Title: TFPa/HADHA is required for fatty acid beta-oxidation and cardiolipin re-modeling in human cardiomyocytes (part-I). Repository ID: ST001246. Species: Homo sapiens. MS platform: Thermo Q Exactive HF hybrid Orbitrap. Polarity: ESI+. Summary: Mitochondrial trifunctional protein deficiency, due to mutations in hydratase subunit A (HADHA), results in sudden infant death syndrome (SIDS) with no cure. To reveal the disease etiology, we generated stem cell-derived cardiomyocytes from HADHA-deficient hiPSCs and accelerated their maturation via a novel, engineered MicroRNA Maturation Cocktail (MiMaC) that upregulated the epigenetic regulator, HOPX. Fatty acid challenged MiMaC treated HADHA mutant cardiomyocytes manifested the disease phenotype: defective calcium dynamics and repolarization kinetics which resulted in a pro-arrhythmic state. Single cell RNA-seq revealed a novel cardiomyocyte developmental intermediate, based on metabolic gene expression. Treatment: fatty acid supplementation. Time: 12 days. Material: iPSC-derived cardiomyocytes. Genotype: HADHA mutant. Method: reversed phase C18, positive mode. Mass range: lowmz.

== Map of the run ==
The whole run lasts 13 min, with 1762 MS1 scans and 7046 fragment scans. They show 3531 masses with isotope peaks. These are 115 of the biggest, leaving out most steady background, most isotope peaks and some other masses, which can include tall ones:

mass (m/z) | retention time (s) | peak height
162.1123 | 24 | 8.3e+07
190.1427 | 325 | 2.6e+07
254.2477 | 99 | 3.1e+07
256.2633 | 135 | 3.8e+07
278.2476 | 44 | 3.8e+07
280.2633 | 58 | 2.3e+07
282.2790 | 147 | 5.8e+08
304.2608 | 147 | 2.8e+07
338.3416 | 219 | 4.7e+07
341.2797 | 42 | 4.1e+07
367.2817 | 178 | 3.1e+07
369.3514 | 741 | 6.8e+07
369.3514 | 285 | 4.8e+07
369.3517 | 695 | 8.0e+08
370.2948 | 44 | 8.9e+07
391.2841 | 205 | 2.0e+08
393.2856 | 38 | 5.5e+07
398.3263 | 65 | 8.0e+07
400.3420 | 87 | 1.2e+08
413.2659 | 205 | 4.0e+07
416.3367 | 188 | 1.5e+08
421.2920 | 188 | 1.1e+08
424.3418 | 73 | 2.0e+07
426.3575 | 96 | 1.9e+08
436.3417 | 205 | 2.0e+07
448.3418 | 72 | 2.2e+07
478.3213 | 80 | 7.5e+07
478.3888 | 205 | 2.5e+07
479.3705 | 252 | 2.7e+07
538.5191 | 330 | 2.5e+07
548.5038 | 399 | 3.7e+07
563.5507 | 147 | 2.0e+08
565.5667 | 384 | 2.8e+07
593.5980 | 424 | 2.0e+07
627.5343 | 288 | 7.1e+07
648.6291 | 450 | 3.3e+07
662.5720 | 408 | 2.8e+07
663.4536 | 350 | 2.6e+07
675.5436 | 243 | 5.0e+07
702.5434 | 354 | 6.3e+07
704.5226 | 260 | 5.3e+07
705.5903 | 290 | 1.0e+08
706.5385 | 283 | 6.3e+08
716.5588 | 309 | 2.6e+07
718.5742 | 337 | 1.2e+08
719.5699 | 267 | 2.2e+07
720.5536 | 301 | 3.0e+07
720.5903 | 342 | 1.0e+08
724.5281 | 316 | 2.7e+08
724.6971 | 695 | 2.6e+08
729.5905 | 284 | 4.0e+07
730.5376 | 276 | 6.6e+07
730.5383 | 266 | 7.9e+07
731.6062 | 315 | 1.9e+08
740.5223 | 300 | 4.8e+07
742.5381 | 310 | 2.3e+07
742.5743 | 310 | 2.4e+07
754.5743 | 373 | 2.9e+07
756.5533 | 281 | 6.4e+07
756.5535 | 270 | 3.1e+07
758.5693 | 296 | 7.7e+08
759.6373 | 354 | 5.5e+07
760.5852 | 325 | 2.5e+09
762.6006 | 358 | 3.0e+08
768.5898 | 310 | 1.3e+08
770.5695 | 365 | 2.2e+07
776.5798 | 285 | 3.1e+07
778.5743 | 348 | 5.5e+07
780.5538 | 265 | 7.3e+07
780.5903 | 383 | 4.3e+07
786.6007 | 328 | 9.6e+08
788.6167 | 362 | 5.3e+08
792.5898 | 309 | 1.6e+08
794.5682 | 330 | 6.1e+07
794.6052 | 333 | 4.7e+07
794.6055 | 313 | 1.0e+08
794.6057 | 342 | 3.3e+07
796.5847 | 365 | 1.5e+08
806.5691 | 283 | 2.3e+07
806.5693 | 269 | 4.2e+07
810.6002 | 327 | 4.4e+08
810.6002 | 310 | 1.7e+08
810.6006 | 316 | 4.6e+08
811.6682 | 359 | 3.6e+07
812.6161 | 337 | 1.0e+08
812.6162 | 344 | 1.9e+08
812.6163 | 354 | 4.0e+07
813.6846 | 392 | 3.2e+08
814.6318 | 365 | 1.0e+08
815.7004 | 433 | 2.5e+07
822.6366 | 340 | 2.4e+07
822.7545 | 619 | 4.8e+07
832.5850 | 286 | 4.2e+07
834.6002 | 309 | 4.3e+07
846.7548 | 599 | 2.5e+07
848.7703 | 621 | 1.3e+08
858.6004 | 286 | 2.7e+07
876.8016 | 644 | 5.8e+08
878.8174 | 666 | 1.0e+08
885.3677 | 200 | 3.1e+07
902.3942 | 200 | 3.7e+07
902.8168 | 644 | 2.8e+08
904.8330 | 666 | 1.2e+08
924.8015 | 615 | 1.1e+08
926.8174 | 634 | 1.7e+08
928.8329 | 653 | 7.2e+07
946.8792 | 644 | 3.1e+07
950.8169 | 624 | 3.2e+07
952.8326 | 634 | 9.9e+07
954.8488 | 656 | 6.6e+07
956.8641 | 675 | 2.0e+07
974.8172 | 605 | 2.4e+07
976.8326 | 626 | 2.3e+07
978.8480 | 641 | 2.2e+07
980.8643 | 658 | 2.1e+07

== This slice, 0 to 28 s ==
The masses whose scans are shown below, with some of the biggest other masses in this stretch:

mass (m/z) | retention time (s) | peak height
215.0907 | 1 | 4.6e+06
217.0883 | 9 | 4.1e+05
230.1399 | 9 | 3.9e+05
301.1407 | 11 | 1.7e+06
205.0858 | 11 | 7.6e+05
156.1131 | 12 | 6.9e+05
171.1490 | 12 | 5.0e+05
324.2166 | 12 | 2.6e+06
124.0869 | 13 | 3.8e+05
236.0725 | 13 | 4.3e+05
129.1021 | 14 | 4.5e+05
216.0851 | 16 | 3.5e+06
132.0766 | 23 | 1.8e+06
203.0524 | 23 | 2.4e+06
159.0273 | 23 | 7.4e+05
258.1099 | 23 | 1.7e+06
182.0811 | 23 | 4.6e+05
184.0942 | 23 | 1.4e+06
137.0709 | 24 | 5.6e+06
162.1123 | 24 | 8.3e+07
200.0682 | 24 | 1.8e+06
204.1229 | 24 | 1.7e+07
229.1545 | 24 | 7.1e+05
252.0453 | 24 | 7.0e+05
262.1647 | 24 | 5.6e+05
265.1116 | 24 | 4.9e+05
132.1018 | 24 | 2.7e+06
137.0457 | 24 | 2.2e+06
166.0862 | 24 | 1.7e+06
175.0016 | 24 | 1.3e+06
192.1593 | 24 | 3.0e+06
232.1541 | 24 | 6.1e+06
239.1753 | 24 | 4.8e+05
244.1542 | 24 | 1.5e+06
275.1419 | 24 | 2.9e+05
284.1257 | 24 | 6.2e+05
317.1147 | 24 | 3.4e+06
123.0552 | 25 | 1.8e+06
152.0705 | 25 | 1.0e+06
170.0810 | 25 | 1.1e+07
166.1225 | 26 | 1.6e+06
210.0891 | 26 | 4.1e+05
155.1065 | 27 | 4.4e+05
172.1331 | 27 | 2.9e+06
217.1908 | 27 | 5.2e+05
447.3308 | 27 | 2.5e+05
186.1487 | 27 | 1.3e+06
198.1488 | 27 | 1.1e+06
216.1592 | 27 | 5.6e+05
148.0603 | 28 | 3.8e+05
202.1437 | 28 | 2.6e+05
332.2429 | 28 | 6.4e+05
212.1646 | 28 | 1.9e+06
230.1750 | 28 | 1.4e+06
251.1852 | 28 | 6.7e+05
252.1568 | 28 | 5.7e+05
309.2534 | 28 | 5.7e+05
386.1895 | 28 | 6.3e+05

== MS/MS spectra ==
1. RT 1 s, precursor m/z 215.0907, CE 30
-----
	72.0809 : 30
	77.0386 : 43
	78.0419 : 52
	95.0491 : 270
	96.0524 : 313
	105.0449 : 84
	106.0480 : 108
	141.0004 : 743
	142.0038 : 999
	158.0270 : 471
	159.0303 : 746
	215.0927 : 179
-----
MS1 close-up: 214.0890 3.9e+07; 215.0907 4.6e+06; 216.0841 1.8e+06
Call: Small ions: 105.0449 C6H5N2+, 95.0491 C6H7O+.

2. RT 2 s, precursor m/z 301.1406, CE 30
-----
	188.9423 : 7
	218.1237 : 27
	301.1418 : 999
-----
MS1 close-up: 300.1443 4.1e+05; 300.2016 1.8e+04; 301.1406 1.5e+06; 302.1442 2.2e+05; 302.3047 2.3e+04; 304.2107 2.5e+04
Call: The ion is C16H22NaO4+. Another ion of the same compound would help confirm this.

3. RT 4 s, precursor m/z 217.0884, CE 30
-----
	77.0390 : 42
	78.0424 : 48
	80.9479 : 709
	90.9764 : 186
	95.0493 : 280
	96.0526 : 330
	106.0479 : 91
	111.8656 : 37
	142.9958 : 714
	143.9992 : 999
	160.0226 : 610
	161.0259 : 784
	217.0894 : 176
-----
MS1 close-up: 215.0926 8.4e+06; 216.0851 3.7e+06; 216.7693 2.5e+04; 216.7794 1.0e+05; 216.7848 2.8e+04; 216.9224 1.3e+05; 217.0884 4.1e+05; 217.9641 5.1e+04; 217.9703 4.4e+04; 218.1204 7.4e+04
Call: Precursor loses C4H8 to 161.0259. Small ions: 95.0493 C6H7O+.

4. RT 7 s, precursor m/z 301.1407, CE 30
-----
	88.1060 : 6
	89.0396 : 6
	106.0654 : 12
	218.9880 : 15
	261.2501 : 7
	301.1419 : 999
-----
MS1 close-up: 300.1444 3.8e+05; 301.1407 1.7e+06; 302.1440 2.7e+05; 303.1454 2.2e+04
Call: The ion is C16H22NaO4+. Another ion of the same compound would help confirm this.

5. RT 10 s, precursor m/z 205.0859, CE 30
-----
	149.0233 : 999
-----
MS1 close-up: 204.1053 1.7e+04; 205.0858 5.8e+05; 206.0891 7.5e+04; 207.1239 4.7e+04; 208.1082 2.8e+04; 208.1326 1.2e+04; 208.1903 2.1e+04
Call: The ion is C12H13O3+. Possibly formed in the source.
Assigned peaks:
  149.0233 C8H5O3+

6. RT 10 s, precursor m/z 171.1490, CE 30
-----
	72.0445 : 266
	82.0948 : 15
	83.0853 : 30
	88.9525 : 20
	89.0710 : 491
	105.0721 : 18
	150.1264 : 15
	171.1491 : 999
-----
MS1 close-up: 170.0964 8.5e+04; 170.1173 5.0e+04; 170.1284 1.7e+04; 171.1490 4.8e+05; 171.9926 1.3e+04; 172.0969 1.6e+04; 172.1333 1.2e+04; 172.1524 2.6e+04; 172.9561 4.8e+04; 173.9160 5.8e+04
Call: [M+H]+ of C9H18N2O; a weak lead is 3-Cyclohexyl-1,1-dimethylurea, CN(C)C(=O)NC1CCCCC1 or something close to it.
Candidates for C9H18N2O [M+H]+, with the chance of each:
  3-Cyclohexyl-1,1-dimethylurea, CN(C)C(=O)NC1CCCCC1 (0.33)
  not listed (0.67)
Assigned peaks:
  72.0445 C3H6NO+
  83.0853 C6H11+
  89.0710 C3H9N2O+
  171.1491 precursor

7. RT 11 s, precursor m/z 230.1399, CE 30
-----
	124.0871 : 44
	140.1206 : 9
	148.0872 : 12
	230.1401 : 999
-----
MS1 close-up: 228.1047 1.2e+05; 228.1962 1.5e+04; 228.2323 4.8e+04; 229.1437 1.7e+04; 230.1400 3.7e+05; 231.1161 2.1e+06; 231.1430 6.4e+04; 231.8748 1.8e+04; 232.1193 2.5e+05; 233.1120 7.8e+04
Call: Ion formula probably C12H16N5+.
Assigned peaks:
  124.0871 C6H10N3+
  148.0872 C8H10N3+
  230.1401 precursor

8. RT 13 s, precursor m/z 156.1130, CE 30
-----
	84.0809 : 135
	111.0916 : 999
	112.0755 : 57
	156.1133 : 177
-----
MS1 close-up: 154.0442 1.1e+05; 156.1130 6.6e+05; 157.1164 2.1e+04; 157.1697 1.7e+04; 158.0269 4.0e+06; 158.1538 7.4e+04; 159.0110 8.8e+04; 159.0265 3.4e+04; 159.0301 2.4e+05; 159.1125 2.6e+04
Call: Ion C7H14N3O+, likely [M+H]+ of C7H13N3O; structure open. Class: Carboxylic acids and derivatives.
Assigned peaks:
  84.0809 C5H10N+
  111.0916 C6H11N2+
  112.0755 C6H10NO+
  156.1133 precursor

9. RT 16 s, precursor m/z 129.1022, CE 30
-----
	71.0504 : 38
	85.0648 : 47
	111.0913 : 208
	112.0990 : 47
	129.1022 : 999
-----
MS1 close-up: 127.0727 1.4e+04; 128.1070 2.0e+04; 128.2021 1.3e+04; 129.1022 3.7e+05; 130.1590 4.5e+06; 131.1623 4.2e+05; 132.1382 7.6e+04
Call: Ion C6H13N2O+, likely [M+H]+ of C6H12N2O; structure open.
Assigned peaks:
  85.0648 C5H9O+
  111.0913 C6H11N2+
  129.1022 precursor

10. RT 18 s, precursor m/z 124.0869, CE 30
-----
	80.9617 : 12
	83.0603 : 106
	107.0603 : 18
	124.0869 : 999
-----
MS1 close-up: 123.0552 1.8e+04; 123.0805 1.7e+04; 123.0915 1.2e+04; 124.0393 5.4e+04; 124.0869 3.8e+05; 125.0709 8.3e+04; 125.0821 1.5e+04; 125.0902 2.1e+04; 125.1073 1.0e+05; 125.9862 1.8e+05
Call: The ion is C6H10N3+.
Assigned peaks:
  83.0603 C4H7N2+
  107.0603 C6H7N2+
  124.0869 precursor

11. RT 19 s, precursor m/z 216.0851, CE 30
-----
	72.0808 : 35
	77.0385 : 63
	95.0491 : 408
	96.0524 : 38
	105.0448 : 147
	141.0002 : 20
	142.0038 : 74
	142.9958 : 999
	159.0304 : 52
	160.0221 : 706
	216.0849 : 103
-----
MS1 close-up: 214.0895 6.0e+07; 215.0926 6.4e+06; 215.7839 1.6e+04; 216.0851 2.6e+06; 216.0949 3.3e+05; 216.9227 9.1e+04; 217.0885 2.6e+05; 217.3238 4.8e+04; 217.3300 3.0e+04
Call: Precursor loses C4H8 to 160.0221. Small ions: 105.0448 C6H5N2+, 95.0491 C6H7O+, 77.0385 C6H5+.

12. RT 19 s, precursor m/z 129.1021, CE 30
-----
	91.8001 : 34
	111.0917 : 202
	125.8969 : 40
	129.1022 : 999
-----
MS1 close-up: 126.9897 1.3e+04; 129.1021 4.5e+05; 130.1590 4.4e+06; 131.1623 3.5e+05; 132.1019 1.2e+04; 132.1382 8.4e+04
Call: Ion C6H13N2O+, likely [M+H]+ of C6H12N2O; structure open. This scan alone may not settle the call.
Candidates for C6H12N2O [M+H]+, with the chance of each:
  N-(3,4,5,6-tetrahydro-2H-azepin-7-yl)hydroxylamine, ONC1=NCCCCC1 (0.08)
  1-oxido-4-aza-1-azoniabicyclo[2.2.2]octane, [O-][N+]12CCN(CC1)CC2 (0.05)
  not listed (0.87)
Assigned peaks:
  111.0917 C6H11N2+
  129.1022 precursor

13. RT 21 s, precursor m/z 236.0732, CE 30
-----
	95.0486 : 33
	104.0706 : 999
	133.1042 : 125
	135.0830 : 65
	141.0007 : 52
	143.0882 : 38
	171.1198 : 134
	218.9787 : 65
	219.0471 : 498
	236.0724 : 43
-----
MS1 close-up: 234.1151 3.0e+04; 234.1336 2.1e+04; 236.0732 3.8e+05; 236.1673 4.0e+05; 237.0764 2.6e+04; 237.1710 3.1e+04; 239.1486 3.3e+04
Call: Precursor loses NH3 to 219.0471. Small ions: 104.0706 C4H10NO2+. The spectrum may be mixed.

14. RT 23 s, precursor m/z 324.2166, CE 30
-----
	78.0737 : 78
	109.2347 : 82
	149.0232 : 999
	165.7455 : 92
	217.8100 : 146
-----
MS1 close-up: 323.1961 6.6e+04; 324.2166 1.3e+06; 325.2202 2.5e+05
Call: Ion formula probably C18H30NO4+.
Assigned peaks:
  149.0232 C8H5O3+

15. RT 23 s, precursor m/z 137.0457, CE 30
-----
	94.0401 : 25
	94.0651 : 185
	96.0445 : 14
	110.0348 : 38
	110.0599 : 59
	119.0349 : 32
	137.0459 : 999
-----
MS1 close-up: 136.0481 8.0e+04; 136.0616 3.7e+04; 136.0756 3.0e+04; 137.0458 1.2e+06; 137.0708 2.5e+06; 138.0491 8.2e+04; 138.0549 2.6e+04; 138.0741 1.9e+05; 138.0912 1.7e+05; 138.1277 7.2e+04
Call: Ion C5H5N4O+, likely [M+H]+ of C5H4N4O; structure open. The spectrum may be mixed.

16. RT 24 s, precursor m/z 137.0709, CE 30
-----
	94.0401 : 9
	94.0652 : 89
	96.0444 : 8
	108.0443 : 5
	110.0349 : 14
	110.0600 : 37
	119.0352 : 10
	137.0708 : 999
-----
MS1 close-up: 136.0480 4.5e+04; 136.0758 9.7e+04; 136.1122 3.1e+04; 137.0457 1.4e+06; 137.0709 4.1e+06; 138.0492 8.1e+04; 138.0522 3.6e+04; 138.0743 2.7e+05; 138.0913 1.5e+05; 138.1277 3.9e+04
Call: [M]+ of C7H9N2O, probably 1-Methylnicotinamide, C[n+]1cccc(C(N)=O)c1. Class: Pyridines and derivatives.
Candidates for C7H9N2O [M]+, with the chance of each:
  1-Methylnicotinamide, C[n+]1cccc(C(N)=O)c1 (0.85)
  not listed (0.15)
Assigned peaks:
  94.0652 C6H8N+
  96.0444 C5H6NO+
  108.0443 C6H6NO+
  110.0600 C6H8NO+
  137.0708 precursor

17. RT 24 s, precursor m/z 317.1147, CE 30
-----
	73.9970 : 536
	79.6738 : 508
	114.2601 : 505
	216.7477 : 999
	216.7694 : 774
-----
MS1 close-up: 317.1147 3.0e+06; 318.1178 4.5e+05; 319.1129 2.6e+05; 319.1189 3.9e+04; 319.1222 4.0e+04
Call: The ion is C16H22KO4+. Another ion of the same compound would help confirm this. Much of the strong signal is not assigned to this ion.

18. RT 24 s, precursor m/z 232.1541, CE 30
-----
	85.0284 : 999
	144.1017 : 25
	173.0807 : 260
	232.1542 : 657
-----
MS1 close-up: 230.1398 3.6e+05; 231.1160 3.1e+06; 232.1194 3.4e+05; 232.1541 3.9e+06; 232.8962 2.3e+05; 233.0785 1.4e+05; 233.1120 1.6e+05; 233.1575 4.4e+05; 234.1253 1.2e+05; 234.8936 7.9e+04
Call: The ion is C11H22NO4+.
Assigned peaks:
  85.0284 C4H5O2+
  173.0807 C8H13O4+
  232.1542 precursor

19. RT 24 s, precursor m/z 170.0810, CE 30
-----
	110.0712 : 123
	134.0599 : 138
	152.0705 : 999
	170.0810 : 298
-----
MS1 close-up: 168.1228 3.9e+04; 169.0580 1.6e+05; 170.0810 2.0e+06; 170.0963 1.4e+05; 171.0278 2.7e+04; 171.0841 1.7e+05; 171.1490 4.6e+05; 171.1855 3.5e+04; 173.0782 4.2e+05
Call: [M+H]+ of C8H11NO3, probably pyridoxine, Cc1ncc(CO)c(CO)c1O. Class: Pyridines and derivatives.
Candidates for C8H11NO3 [M+H]+, with the chance of each:
  pyridoxine, Cc1ncc(CO)c(CO)c1O (0.90)
  not listed (0.10)
Assigned peaks:
  134.0599 C8H8NO+
  152.0705 C8H10NO2+
  170.0810 precursor

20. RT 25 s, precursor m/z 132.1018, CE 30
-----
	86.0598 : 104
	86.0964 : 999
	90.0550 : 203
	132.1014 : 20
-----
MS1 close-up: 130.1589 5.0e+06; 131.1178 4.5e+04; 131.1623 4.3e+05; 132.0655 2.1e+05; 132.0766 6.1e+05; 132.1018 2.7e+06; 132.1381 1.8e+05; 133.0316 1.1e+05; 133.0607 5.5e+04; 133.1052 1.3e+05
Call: [M+H]+ of C6H13NO2; a weak lead is Leucine, CC(C)CC(N)C(=O)O or something close to it. Class: Carboxylic acids and derivatives.
Assigned peaks:
  86.0598 C4H8NO+
  86.0964 C5H12N+
  90.0550 C3H8NO2+
  132.1014 precursor

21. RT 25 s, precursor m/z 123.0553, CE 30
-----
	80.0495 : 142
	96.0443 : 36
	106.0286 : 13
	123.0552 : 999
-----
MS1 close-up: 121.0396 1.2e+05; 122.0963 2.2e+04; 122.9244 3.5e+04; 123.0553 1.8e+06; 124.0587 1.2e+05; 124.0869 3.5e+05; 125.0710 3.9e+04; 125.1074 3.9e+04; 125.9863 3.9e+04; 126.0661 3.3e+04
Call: [M+H]+ of C6H6N2O, probably Nicotinamide, NC(=O)c1cccnc1.
Candidates for C6H6N2O [M+H]+, with the chance of each:
  Nicotinamide, NC(=O)c1cccnc1 (0.88)
  not listed (0.12)
Assigned peaks:
  80.0495 C5H6N+
  96.0443 C5H6NO+
  106.0286 C6H4NO+
  123.0552 precursor

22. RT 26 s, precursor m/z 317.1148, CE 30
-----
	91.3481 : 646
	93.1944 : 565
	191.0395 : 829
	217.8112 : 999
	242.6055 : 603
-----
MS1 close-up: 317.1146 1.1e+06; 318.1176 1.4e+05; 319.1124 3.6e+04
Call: The ion is C16H22KO4+. Another ion of the same compound would help confirm this. Much of the strong signal is not assigned to this ion.

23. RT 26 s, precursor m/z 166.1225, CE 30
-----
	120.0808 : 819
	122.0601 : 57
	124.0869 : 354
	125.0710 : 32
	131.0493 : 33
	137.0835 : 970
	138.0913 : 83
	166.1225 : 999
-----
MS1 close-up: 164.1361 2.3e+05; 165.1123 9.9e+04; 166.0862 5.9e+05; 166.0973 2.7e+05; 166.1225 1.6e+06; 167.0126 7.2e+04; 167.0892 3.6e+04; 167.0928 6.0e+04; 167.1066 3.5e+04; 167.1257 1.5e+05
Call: The ion is C10H16NO+.
Assigned peaks:
  120.0808 C8H10N+
  122.0601 C7H8NO+
  137.0835 C8H11NO+•
  138.0913 C8H12NO+
  166.1225 precursor

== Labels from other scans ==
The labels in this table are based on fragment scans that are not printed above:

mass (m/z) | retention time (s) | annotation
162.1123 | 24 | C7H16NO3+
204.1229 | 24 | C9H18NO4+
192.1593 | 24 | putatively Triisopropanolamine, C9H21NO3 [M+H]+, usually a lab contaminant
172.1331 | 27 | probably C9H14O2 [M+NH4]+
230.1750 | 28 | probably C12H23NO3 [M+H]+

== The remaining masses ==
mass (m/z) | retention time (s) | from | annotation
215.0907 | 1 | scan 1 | unlabelled
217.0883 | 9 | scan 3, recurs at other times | unlabelled (perhaps background, or a peak's tail)
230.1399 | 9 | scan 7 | tentatively C12H16N5+
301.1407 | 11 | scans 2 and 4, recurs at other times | probably C16H22NaO4+ (perhaps background, or a peak's tail)
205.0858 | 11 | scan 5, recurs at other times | C12H13O3+ (perhaps background, or a peak's tail)
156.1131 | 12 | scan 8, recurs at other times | probably C7H13N3O [M+H]+ (perhaps background, or a peak's tail)
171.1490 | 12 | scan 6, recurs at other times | tentatively 3-Cyclohexyl-1,1-dimethylurea or an isomer, C9H18N2O [M+H]+ (perhaps background, or a peak's tail)
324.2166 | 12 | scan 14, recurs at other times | tentatively C18H30NO4+ (perhaps background, or a peak's tail)
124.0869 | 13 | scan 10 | C6H10N3+
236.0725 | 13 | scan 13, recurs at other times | unlabelled (perhaps background, or a peak's tail)
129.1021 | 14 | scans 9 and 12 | probably C6H12N2O [M+H]+
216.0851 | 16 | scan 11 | unlabelled
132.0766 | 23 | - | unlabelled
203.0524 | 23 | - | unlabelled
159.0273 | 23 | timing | probably [M+Na]+ of the molecule that gives 137.0457 (C5H4N4O)
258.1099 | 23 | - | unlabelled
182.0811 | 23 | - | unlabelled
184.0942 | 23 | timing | probably [M+Na]+ of the molecule that gives 162.1123 (C7H15NO3)
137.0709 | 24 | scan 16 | likely 1-Methylnicotinamide, C7H9N2O [M]+
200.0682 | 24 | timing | probably [M+K]+ of the molecule that gives 162.1123 (C7H15NO3)
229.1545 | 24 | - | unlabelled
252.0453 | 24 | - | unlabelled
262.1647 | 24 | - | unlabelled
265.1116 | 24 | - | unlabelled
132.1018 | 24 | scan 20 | tentatively Leucine or an isomer, C6H13NO2 [M+H]+
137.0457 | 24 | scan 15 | probably C5H4N4O [M+H]+ (the spectrum may be mixed)
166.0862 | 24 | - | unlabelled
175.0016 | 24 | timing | probably [M+K]+ of the molecule that gives 137.0457 (C5H4N4O)
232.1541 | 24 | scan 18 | C11H22NO4+
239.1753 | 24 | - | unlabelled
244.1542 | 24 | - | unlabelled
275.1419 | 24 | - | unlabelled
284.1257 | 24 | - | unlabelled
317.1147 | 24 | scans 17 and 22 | probably C16H22KO4+ (the spectrum may be mixed)
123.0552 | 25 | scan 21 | likely Nicotinamide, C6H6N2O [M+H]+
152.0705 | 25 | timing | probably [M+H-H2O]+ of the molecule that gives 170.0810 (likely pyridoxine)
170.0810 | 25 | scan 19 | likely pyridoxine, C8H11NO3 [M+H]+
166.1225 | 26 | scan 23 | C10H16NO+
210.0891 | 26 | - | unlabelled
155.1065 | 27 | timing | probably [M+H]+ of the molecule that gives 172.1331 (C9H14O2)
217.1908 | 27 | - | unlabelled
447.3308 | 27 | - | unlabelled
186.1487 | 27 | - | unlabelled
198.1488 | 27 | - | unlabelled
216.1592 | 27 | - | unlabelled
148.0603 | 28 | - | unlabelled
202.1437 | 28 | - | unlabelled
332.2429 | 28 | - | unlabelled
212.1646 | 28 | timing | probably [M+H-H2O]+ of the molecule that gives 230.1750 (C12H23NO3)
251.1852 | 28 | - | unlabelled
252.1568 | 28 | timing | probably [M+Na]+ of the molecule that gives 230.1750 (C12H23NO3)
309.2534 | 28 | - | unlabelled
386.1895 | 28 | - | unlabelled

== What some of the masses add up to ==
- At 24 s, 3 masses probably come from one molecule, C7H15NO3: 162.1123 [M+H]+, 184.0942 [M+Na]+ and 200.0682 [M+K]+.
- At 24 s, 3 masses probably come from one molecule, C5H4N4O: 137.0457 [M+H]+, 159.0273 [M+Na]+ and 175.0016 [M+K]+.
- At 25 s, 2 masses probably come from one molecule, likely pyridoxine (C8H11NO3): 170.0810 [M+H]+ and 152.0705 [M+H-H2O]+.
- At 27 s, 2 masses probably come from one molecule, C9H14O2: 172.1331 [M+NH4]+ and 155.1065 [M+H]+.
- At 28 s, 3 masses probably come from one molecule, C12H23NO3: 230.1750 [M+H]+, 252.1568 [M+Na]+ and 212.1646 [M+H-H2O]+.